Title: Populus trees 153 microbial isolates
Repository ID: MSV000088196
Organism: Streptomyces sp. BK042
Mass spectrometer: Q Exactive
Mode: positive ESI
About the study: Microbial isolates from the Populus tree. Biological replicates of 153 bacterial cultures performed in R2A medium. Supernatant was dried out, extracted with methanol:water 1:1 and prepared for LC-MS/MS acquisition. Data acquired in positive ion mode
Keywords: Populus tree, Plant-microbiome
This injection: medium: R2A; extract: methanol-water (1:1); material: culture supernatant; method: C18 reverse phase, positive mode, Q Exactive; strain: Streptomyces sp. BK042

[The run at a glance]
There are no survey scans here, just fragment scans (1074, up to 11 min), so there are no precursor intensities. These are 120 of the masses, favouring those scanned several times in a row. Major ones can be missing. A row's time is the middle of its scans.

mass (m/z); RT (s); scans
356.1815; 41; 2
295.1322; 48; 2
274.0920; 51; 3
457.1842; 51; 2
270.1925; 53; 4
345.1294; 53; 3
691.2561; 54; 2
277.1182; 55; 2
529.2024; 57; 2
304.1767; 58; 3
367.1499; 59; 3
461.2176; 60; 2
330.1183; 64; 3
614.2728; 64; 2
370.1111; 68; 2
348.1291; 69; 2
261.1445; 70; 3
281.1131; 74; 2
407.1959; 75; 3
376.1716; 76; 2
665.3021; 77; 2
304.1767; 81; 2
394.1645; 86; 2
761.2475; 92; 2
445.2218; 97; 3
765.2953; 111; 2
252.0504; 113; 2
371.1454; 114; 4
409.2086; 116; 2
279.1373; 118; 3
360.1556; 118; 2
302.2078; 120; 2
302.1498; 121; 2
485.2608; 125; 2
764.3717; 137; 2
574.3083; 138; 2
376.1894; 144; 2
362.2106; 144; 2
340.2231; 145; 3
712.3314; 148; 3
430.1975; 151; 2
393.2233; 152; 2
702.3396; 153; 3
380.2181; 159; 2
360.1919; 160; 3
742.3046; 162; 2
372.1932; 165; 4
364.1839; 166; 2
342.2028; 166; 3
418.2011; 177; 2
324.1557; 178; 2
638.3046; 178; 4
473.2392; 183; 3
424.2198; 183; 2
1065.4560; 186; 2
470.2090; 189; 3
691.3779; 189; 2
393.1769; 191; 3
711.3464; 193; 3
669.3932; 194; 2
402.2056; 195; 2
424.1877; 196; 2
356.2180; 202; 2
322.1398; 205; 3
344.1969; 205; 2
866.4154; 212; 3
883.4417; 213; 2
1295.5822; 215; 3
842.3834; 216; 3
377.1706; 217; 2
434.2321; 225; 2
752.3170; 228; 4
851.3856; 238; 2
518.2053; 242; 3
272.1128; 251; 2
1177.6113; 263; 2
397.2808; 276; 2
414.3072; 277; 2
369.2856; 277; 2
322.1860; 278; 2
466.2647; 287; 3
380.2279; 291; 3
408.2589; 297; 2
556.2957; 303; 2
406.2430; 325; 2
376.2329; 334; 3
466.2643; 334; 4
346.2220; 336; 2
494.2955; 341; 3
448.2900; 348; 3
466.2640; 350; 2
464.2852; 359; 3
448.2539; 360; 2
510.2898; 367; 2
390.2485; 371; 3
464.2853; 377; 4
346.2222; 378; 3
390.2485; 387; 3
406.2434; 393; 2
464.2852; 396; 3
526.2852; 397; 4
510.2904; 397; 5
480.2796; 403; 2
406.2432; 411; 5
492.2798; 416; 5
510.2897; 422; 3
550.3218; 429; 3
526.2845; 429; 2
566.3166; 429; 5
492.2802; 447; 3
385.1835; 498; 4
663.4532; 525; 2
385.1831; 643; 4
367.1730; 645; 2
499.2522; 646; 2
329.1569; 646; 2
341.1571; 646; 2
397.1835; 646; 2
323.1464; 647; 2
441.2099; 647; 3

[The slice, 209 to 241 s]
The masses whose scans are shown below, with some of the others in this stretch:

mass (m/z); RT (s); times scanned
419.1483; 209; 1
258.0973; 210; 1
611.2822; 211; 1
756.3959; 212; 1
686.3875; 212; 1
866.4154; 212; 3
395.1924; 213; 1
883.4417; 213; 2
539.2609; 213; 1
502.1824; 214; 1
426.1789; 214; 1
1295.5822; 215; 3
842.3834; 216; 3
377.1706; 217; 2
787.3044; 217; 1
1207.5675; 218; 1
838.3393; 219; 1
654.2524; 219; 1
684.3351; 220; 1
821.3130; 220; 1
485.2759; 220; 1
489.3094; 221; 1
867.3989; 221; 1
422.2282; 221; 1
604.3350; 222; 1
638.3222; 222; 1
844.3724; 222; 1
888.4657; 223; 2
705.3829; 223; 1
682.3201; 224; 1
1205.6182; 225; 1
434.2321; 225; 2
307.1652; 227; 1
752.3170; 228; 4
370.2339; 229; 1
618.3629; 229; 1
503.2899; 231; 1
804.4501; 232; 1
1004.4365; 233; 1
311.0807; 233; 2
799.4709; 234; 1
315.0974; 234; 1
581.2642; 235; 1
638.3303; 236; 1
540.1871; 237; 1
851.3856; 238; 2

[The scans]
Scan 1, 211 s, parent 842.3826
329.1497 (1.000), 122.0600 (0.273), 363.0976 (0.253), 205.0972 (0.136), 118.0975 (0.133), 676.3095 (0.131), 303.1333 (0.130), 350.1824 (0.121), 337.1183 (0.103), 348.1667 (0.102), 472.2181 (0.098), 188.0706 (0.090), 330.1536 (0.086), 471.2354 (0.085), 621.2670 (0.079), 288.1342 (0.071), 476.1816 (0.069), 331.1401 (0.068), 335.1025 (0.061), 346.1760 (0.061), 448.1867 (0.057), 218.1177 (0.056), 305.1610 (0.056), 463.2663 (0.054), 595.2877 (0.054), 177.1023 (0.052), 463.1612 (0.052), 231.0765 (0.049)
By mass alone: 122.0600 C7H8NO+, 118.0975 C4H12N3O+. No formula scored well. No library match.

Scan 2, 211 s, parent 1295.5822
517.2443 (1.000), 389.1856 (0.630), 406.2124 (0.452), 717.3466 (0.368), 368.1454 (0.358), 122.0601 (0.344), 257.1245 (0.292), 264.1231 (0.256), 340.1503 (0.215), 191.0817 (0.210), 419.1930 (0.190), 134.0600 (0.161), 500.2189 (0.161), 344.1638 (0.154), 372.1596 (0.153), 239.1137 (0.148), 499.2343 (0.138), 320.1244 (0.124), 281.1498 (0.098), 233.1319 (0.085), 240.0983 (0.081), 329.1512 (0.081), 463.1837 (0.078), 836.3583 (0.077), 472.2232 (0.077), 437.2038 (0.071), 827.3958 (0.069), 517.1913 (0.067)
By mass alone: 122.0601 C7H8NO+. No formula scored well. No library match.

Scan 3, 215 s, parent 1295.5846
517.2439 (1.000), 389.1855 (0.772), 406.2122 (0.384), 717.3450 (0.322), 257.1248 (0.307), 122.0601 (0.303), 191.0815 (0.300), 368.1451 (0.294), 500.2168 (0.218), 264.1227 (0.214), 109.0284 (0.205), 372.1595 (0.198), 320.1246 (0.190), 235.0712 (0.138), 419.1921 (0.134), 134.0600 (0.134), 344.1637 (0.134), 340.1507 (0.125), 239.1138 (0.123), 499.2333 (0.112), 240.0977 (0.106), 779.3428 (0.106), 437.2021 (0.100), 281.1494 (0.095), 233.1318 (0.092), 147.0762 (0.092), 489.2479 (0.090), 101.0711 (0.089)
By mass alone: 147.0762 C5H11N2O3+, 122.0601 C7H8NO+, 109.0284 C6H5O2+, 101.0711 C4H9N2O+. No formula scored well. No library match.

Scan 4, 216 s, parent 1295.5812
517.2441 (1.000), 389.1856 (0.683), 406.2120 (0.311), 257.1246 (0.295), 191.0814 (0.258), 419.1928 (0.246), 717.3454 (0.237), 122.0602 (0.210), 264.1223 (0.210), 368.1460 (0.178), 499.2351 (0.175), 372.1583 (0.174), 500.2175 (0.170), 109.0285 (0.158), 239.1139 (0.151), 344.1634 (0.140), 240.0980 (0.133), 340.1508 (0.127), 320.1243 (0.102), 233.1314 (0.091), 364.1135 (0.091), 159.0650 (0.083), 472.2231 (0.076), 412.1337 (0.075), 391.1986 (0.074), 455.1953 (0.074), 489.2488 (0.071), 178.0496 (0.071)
By mass alone: 122.0602 C7H8NO+, 109.0285 C6H5O2+. No formula scored well. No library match.

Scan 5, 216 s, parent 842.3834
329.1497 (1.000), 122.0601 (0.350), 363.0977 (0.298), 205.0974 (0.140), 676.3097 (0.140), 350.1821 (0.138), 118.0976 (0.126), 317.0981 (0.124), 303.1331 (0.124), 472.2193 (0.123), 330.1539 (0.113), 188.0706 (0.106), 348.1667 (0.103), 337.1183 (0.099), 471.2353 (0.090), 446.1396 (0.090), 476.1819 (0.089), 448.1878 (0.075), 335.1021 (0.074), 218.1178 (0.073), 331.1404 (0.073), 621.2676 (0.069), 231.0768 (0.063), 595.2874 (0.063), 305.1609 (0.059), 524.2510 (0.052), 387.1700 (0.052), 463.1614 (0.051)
By mass alone: 122.0601 C7H8NO+, 118.0976 C4H12N3O+. No formula scored well. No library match.

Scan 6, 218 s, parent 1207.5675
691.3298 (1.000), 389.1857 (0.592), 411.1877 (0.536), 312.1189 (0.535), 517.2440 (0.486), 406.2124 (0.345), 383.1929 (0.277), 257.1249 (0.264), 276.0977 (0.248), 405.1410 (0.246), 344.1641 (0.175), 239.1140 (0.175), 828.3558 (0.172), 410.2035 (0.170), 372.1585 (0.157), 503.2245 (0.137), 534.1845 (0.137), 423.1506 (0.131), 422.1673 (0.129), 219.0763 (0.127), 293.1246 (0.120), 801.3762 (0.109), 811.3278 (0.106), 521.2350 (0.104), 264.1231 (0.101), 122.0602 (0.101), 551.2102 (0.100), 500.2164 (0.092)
By mass alone: 122.0602 C7H8NO+. No formula scored well. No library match.

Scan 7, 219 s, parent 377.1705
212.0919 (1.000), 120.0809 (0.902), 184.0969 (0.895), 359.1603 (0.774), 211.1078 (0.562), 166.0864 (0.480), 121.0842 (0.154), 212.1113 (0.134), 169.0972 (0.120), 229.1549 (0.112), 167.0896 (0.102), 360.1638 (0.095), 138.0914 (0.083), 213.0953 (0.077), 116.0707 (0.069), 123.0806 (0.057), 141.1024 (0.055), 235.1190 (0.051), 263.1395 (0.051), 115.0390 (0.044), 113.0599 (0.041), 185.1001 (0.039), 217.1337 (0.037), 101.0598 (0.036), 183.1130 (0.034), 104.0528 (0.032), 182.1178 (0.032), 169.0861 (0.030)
C19H25N2O6+; most likely C19H24N2O6 as [M+H]+. No structure assigned. (p = 0.94).
Ranked candidates for C19H24N2O6 [M+H]+: O=C(O)CCCC(=O)N1CCCC1C(=O)NC(Cc1ccccc1)C(=O)O (in silico) 0.16; other 0.84
Annotated peaks: 359.1603 C19H23N2O5+ (loss of H2O); 263.1395 C14H19N2O3+; 229.1549 C11H21N2O3+; 212.0919 C10H14NO4+; 211.1078 C10H15N2O3+; 184.0969 C9H14NO3+; 169.0972 C8H13N2O2+; 166.0864 C9H12NO2+; 141.1024 C7H13N2O+; 138.0914 C8H12NO+; 123.0806 C8H11O+; 120.0809 C8H10N+; 116.0707 C5H10NO2+; 115.0390 C5H7O3+; 113.0599 C6H9O2+

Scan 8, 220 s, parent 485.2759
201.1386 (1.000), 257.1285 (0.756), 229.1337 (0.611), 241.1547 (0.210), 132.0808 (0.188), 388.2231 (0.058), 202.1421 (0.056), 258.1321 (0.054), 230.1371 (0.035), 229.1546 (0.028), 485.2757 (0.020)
C26H37N4O5+; most likely C26H36N4O5 as [M+H]+. No structure assigned. (p = 0.95).
Annotated peaks: 485.2757 precursor; 388.2231 C21H30N3O4+ (loss of C5H7NO); 257.1285 C15H17N2O2+; 241.1547 C12H21N2O3+; 229.1337 C14H17N2O+; 201.1386 C13H17N2+; 132.0808 C9H10N+

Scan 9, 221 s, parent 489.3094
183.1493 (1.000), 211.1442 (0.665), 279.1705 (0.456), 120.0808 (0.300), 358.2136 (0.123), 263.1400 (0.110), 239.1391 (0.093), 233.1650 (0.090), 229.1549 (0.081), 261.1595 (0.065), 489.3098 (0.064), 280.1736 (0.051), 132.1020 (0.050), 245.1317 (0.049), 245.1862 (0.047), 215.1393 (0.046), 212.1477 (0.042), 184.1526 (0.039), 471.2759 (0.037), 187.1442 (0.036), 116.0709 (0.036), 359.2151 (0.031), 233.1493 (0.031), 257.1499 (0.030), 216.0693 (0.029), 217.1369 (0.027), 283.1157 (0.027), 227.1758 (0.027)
Best ion formula, uncertain: C26H41N4O5+. A better scan would help confirm this. (p = 0.64).
Annotated peaks: 489.3098 precursor; 358.2136 C20H28N3O3+; 279.1705 C15H23N2O3+; 263.1400 C14H19N2O3+; 261.1595 C15H21N2O2+; 245.1862 C12H25N2O3+; 245.1317 C19H17+; 239.1391 C12H19N2O3+; 233.1650 C14H21N2O+; 229.1549 C11H21N2O3+; 215.1393 C10H19N2O3+; 211.1442 C11H19N2O2+; 183.1493 C10H19N2O+; 132.1020 C6H14NO2+; 120.0808 C8H10N+

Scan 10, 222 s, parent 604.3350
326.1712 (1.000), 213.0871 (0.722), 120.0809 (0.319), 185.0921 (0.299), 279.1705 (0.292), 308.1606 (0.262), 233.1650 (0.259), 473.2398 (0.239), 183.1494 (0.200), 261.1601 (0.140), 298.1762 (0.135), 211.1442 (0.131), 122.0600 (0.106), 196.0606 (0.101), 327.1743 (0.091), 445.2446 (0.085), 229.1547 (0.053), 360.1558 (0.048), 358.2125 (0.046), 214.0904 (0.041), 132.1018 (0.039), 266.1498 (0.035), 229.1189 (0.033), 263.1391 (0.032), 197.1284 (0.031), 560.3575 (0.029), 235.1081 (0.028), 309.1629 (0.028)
[M+H]+ of C30H45N5O8; a weak lead is CC(C)CC(N)C(=O)N1CCCC1C(=O)NC(CC(=O)O)C(=O)NC(CC(C)C)C(=O)NC(Cc1ccccc1)C(=O)O or something close to it. (p = 0.51).
Annotated peaks: 473.2398 C24H33N4O6+; 445.2446 C23H33N4O5+; 360.1558 C18H22N3O5+; 358.2125 C20H28N3O3+; 326.1712 C15H24N3O5+; 308.1606 C15H22N3O4+; 298.1762 C14H24N3O4+; 279.1705 C15H23N2O3+; 261.1601 C15H21N2O2+; 233.1650 C14H21N2O+; 229.1547 C11H21N2O3+; 213.0871 C9H13N2O4+; 211.1442 C11H19N2O2+; 196.0606 C9H10NO4+; 185.0921 C8H13N2O3+; 183.1494 C10H19N2O+; 122.0600 C7H8NO+; 120.0809 C8H10N+

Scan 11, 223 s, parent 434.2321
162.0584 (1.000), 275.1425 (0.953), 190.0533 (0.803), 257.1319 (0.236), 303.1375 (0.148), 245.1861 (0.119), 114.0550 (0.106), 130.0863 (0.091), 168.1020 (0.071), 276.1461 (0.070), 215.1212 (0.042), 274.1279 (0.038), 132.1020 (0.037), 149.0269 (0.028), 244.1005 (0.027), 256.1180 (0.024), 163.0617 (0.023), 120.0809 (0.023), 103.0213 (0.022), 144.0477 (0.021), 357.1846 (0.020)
C19H36N3O6S+; most likely C19H35N3O6S as [M+H]+. No structure assigned. (p = 0.99).
Annotated peaks: 303.1375 C13H23N2O4S+; 275.1425 C12H23N2O3S+; 257.1319 C12H21N2O2S+; 245.1861 C12H25N2O3+; 215.1212 C10H19N2OS+; 190.0533 C7H12NO3S+; 168.1020 C9H14NO2+; 162.0584 C6H12NO2S+; 130.0863 C6H12NO2+; 114.0550 C5H8NO2+

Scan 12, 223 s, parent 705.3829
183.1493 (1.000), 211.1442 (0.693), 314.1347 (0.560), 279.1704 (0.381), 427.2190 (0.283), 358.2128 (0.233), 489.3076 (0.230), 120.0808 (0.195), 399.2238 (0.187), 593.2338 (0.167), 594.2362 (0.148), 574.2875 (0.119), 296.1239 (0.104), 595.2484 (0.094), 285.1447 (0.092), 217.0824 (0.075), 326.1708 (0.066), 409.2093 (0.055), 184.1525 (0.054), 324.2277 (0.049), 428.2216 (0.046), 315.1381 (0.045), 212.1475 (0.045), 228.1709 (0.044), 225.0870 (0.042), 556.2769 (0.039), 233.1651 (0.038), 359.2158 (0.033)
C34H53N6O10+; most likely C34H52N6O10 as [M+H]+. No structure assigned. (p = 1.00).
Annotated peaks: 574.2875 C28H40N5O8+; 427.2190 C19H31N4O7+; 409.2093 C19H29N4O6+; 358.2128 C20H28N3O3+; 326.1708 C15H24N3O5+; 324.2277 C17H30N3O3+; 314.1347 C13H20N3O6+; 296.1239 C13H18N3O5+; 285.1447 C13H21N2O5+; 279.1704 C15H23N2O3+; 228.1709 C11H22N3O2+; 225.0870 C10H13N2O4+; 217.0824 C8H13N2O5+; 211.1442 C11H19N2O2+; 183.1493 C10H19N2O+; 120.0808 C8H10N+

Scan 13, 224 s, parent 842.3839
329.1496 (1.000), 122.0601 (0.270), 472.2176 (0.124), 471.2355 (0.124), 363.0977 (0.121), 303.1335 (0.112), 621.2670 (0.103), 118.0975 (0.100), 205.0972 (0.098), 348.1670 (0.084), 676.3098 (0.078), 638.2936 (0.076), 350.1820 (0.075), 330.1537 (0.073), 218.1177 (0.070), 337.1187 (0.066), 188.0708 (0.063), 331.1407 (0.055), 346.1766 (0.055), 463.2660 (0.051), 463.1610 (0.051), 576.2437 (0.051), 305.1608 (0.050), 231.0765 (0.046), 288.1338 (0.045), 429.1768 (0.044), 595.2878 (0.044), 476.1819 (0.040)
By mass alone: 122.0601 C7H8NO+, 118.0975 C4H12N3O+. No formula scored well. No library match.

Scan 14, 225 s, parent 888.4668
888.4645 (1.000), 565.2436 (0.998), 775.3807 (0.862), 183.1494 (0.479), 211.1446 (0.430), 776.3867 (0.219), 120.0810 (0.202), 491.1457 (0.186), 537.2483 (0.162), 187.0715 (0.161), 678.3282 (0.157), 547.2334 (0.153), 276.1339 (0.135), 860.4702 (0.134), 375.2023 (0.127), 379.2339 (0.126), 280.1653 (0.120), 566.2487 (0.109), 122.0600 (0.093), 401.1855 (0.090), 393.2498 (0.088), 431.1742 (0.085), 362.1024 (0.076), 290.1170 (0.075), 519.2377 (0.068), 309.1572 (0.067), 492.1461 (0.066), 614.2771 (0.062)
Losses from the precursor: CO to 860.4702. By mass alone: 122.0600 C7H8NO+, 120.0810 C8H10N+. Commonly read as 120.0810 (phenylalanine immonium), though other structures fit. No formula scored well. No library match.

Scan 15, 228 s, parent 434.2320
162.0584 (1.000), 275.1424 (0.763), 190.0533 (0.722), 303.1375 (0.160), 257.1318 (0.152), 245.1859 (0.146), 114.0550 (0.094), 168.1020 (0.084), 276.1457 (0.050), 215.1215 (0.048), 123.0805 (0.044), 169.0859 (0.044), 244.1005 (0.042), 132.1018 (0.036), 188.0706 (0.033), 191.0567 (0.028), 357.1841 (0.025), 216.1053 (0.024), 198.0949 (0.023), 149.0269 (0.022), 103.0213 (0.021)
C19H36N3O6S+; most likely C19H35N3O6S as [M+H]+. No structure assigned. (p = 0.99).
Annotated peaks: 303.1375 C13H23N2O4S+; 275.1424 C12H23N2O3S+; 257.1318 C12H21N2O2S+; 245.1859 C12H25N2O3+; 244.1005 C11H18NO3S+; 215.1215 C10H19N2OS+; 190.0533 C7H12NO3S+; 169.0859 C9H13O3+; 168.1020 C9H14NO2+; 162.0584 C6H12NO2S+; 123.0805 C8H11O+; 114.0550 C5H8NO2+

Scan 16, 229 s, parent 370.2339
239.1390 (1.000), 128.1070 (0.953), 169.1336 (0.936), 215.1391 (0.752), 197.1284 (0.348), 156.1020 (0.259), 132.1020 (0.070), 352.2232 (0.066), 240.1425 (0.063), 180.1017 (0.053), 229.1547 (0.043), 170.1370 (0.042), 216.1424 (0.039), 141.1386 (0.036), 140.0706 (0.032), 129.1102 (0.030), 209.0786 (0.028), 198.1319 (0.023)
C18H32N3O5+; most likely C18H31N3O5 as [M+H]+. No structure assigned. (p = 0.95).
Annotated peaks: 352.2232 C18H30N3O4+ (loss of H2O); 239.1390 C12H19N2O3+; 229.1547 C11H21N2O3+; 215.1391 C10H19N2O3+; 197.1284 C10H17N2O2+; 180.1017 C10H14NO2+; 169.1336 C9H17N2O+; 156.1020 C8H14NO2+; 132.1020 C6H14NO2+; 128.1070 C7H14NO+

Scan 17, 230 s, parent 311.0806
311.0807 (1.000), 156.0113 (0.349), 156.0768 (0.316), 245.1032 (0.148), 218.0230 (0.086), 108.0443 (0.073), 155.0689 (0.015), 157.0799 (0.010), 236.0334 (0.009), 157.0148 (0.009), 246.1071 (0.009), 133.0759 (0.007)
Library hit: Sulfadimethoxine; C12H14N4O4S; [M+H]+; COc1cc(NS(=O)(=O)c2ccc(N)cc2)nc(OC)n1.
Annotated peaks: 311.0807 precursor; 245.1032 C12H13N4O2+ (loss of H2O2S); 218.0230 C6H8N3O4S+ (loss of C6H7N); 156.0768 C6H10N3O2+; 156.0113 C6H6NO2S+; 108.0443 C6H6NO+

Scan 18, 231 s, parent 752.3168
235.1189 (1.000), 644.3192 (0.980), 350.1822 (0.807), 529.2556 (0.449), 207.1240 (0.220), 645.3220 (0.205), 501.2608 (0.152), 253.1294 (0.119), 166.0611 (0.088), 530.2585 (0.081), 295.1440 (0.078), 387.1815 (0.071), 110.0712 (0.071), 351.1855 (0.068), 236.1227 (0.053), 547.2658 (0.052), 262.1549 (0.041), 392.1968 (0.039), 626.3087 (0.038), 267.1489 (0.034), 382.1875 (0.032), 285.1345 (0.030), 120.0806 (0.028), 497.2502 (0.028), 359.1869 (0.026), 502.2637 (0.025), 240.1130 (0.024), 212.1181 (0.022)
By mass alone: 110.0712 C5H8N3+. Candidate ion formulas, none certain: C38H50N5O7S2+ 0.09. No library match.

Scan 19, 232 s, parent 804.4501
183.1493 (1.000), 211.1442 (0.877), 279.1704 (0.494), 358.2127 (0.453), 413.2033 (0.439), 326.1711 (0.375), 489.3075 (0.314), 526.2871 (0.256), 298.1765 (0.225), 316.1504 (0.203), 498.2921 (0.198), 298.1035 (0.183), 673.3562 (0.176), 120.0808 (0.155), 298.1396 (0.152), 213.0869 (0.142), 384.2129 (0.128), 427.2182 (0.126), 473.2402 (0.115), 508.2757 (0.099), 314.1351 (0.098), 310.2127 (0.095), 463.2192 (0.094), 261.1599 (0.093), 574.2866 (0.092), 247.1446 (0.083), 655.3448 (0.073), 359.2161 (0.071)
By mass alone: 120.0808 C8H10N+. Commonly read as 120.0808 (phenylalanine immonium), though other structures fit. No formula scored well. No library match.

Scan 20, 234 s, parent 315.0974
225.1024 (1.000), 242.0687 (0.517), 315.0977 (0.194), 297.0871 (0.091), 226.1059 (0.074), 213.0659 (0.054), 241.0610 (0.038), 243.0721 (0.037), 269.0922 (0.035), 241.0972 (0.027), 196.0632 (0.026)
C16H15N2O5+; most likely C16H14N2O5 as [M+H]+. No structure assigned. (p = 0.96).
Annotated peaks: 315.0977 precursor; 297.0871 C16H13N2O4+ (loss of H2O); 242.0687 C13H10N2O3+•; 225.1024 C14H13N2O+ (loss of C2H2O4); 213.0659 C12H9N2O2+

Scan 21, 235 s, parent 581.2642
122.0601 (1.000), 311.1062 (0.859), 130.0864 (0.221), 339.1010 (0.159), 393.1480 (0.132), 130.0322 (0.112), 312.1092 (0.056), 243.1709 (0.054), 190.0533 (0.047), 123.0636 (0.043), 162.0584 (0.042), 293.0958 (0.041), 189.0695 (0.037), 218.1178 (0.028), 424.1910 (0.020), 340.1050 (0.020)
By mass alone: 130.0864 C6H12NO2+, 122.0601 C7H8NO+. Candidate ion formulas, none certain: C27H41N4O8S+ 0.12. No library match.

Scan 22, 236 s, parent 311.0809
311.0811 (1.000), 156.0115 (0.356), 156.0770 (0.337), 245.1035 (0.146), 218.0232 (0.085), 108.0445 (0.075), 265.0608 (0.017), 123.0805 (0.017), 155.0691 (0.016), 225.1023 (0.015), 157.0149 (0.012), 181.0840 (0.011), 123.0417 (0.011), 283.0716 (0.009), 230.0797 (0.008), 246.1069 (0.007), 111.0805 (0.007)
Sulfadimethoxine, C12H14N4O4S, [M+H]+, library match (level 2). SMILES COc1cc(NS(=O)(=O)c2ccc(N)cc2)nc(OC)n1.
Annotated peaks: 311.0811 precursor; 245.1035 C12H13N4O2+ (loss of H2O2S); 218.0232 C6H8N3O4S+ (loss of C6H7N); 156.0770 C6H10N3O2+; 156.0115 C6H6NO2S+; 108.0445 C6H6NO+

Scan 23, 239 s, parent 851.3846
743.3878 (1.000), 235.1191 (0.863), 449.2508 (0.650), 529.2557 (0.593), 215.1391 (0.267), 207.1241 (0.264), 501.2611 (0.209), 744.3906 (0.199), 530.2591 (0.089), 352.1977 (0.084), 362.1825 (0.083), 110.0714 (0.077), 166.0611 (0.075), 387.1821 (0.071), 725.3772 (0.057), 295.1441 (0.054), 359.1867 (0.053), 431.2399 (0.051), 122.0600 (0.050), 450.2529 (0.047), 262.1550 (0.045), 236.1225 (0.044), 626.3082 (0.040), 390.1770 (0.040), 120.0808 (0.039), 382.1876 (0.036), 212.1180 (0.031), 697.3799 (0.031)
By mass alone: 122.0600 C7H8NO+, 110.0714 C5H8N3+. No formula scored well. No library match.

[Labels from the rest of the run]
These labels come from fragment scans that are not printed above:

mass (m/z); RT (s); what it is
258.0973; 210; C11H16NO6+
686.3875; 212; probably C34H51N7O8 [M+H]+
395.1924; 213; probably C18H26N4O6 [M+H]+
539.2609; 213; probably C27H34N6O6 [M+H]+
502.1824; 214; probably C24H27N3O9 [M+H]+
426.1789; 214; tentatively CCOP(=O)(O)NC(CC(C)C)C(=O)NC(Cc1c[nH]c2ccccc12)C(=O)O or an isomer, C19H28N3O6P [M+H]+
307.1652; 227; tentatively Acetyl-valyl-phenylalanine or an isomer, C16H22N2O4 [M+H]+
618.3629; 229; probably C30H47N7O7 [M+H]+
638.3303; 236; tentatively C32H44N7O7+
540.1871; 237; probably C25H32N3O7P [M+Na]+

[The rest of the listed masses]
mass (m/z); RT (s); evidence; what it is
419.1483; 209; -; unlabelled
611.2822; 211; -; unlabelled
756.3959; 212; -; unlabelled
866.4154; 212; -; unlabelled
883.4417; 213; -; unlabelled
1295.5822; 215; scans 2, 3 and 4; unlabelled
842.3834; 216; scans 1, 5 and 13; unlabelled
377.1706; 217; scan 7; probably C19H24N2O6 [M+H]+
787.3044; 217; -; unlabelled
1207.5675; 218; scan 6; unlabelled
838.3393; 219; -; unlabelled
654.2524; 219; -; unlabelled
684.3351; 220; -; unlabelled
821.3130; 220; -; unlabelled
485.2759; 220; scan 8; probably C26H36N4O5 [M+H]+
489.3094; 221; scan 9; tentatively C26H41N4O5+
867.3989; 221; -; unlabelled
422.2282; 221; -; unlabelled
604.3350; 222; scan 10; tentatively CC(C)CC(N)C(=O)N1CCCC1C(=O)NC(CC(=O)O)C(=O)NC(CC(C)C)C(=O)NC(Cc1ccccc1)C(=O)O or an isomer, C30H45N5O8 [M+H]+
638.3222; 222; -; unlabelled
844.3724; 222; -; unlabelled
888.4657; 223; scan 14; unlabelled
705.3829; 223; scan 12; probably C34H52N6O10 [M+H]+
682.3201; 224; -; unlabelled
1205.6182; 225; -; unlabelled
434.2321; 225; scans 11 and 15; probably C19H35N3O6S [M+H]+
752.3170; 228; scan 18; unlabelled
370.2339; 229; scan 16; probably C18H31N3O5 [M+H]+
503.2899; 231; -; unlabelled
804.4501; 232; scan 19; unlabelled
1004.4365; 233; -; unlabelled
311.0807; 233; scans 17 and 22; putatively Sulfadimethoxine, C12H14N4O4S [M+H]+, often an added standard
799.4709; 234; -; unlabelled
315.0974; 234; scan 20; probably C16H14N2O5 [M+H]+
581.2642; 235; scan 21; unlabelled
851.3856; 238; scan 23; unlabelled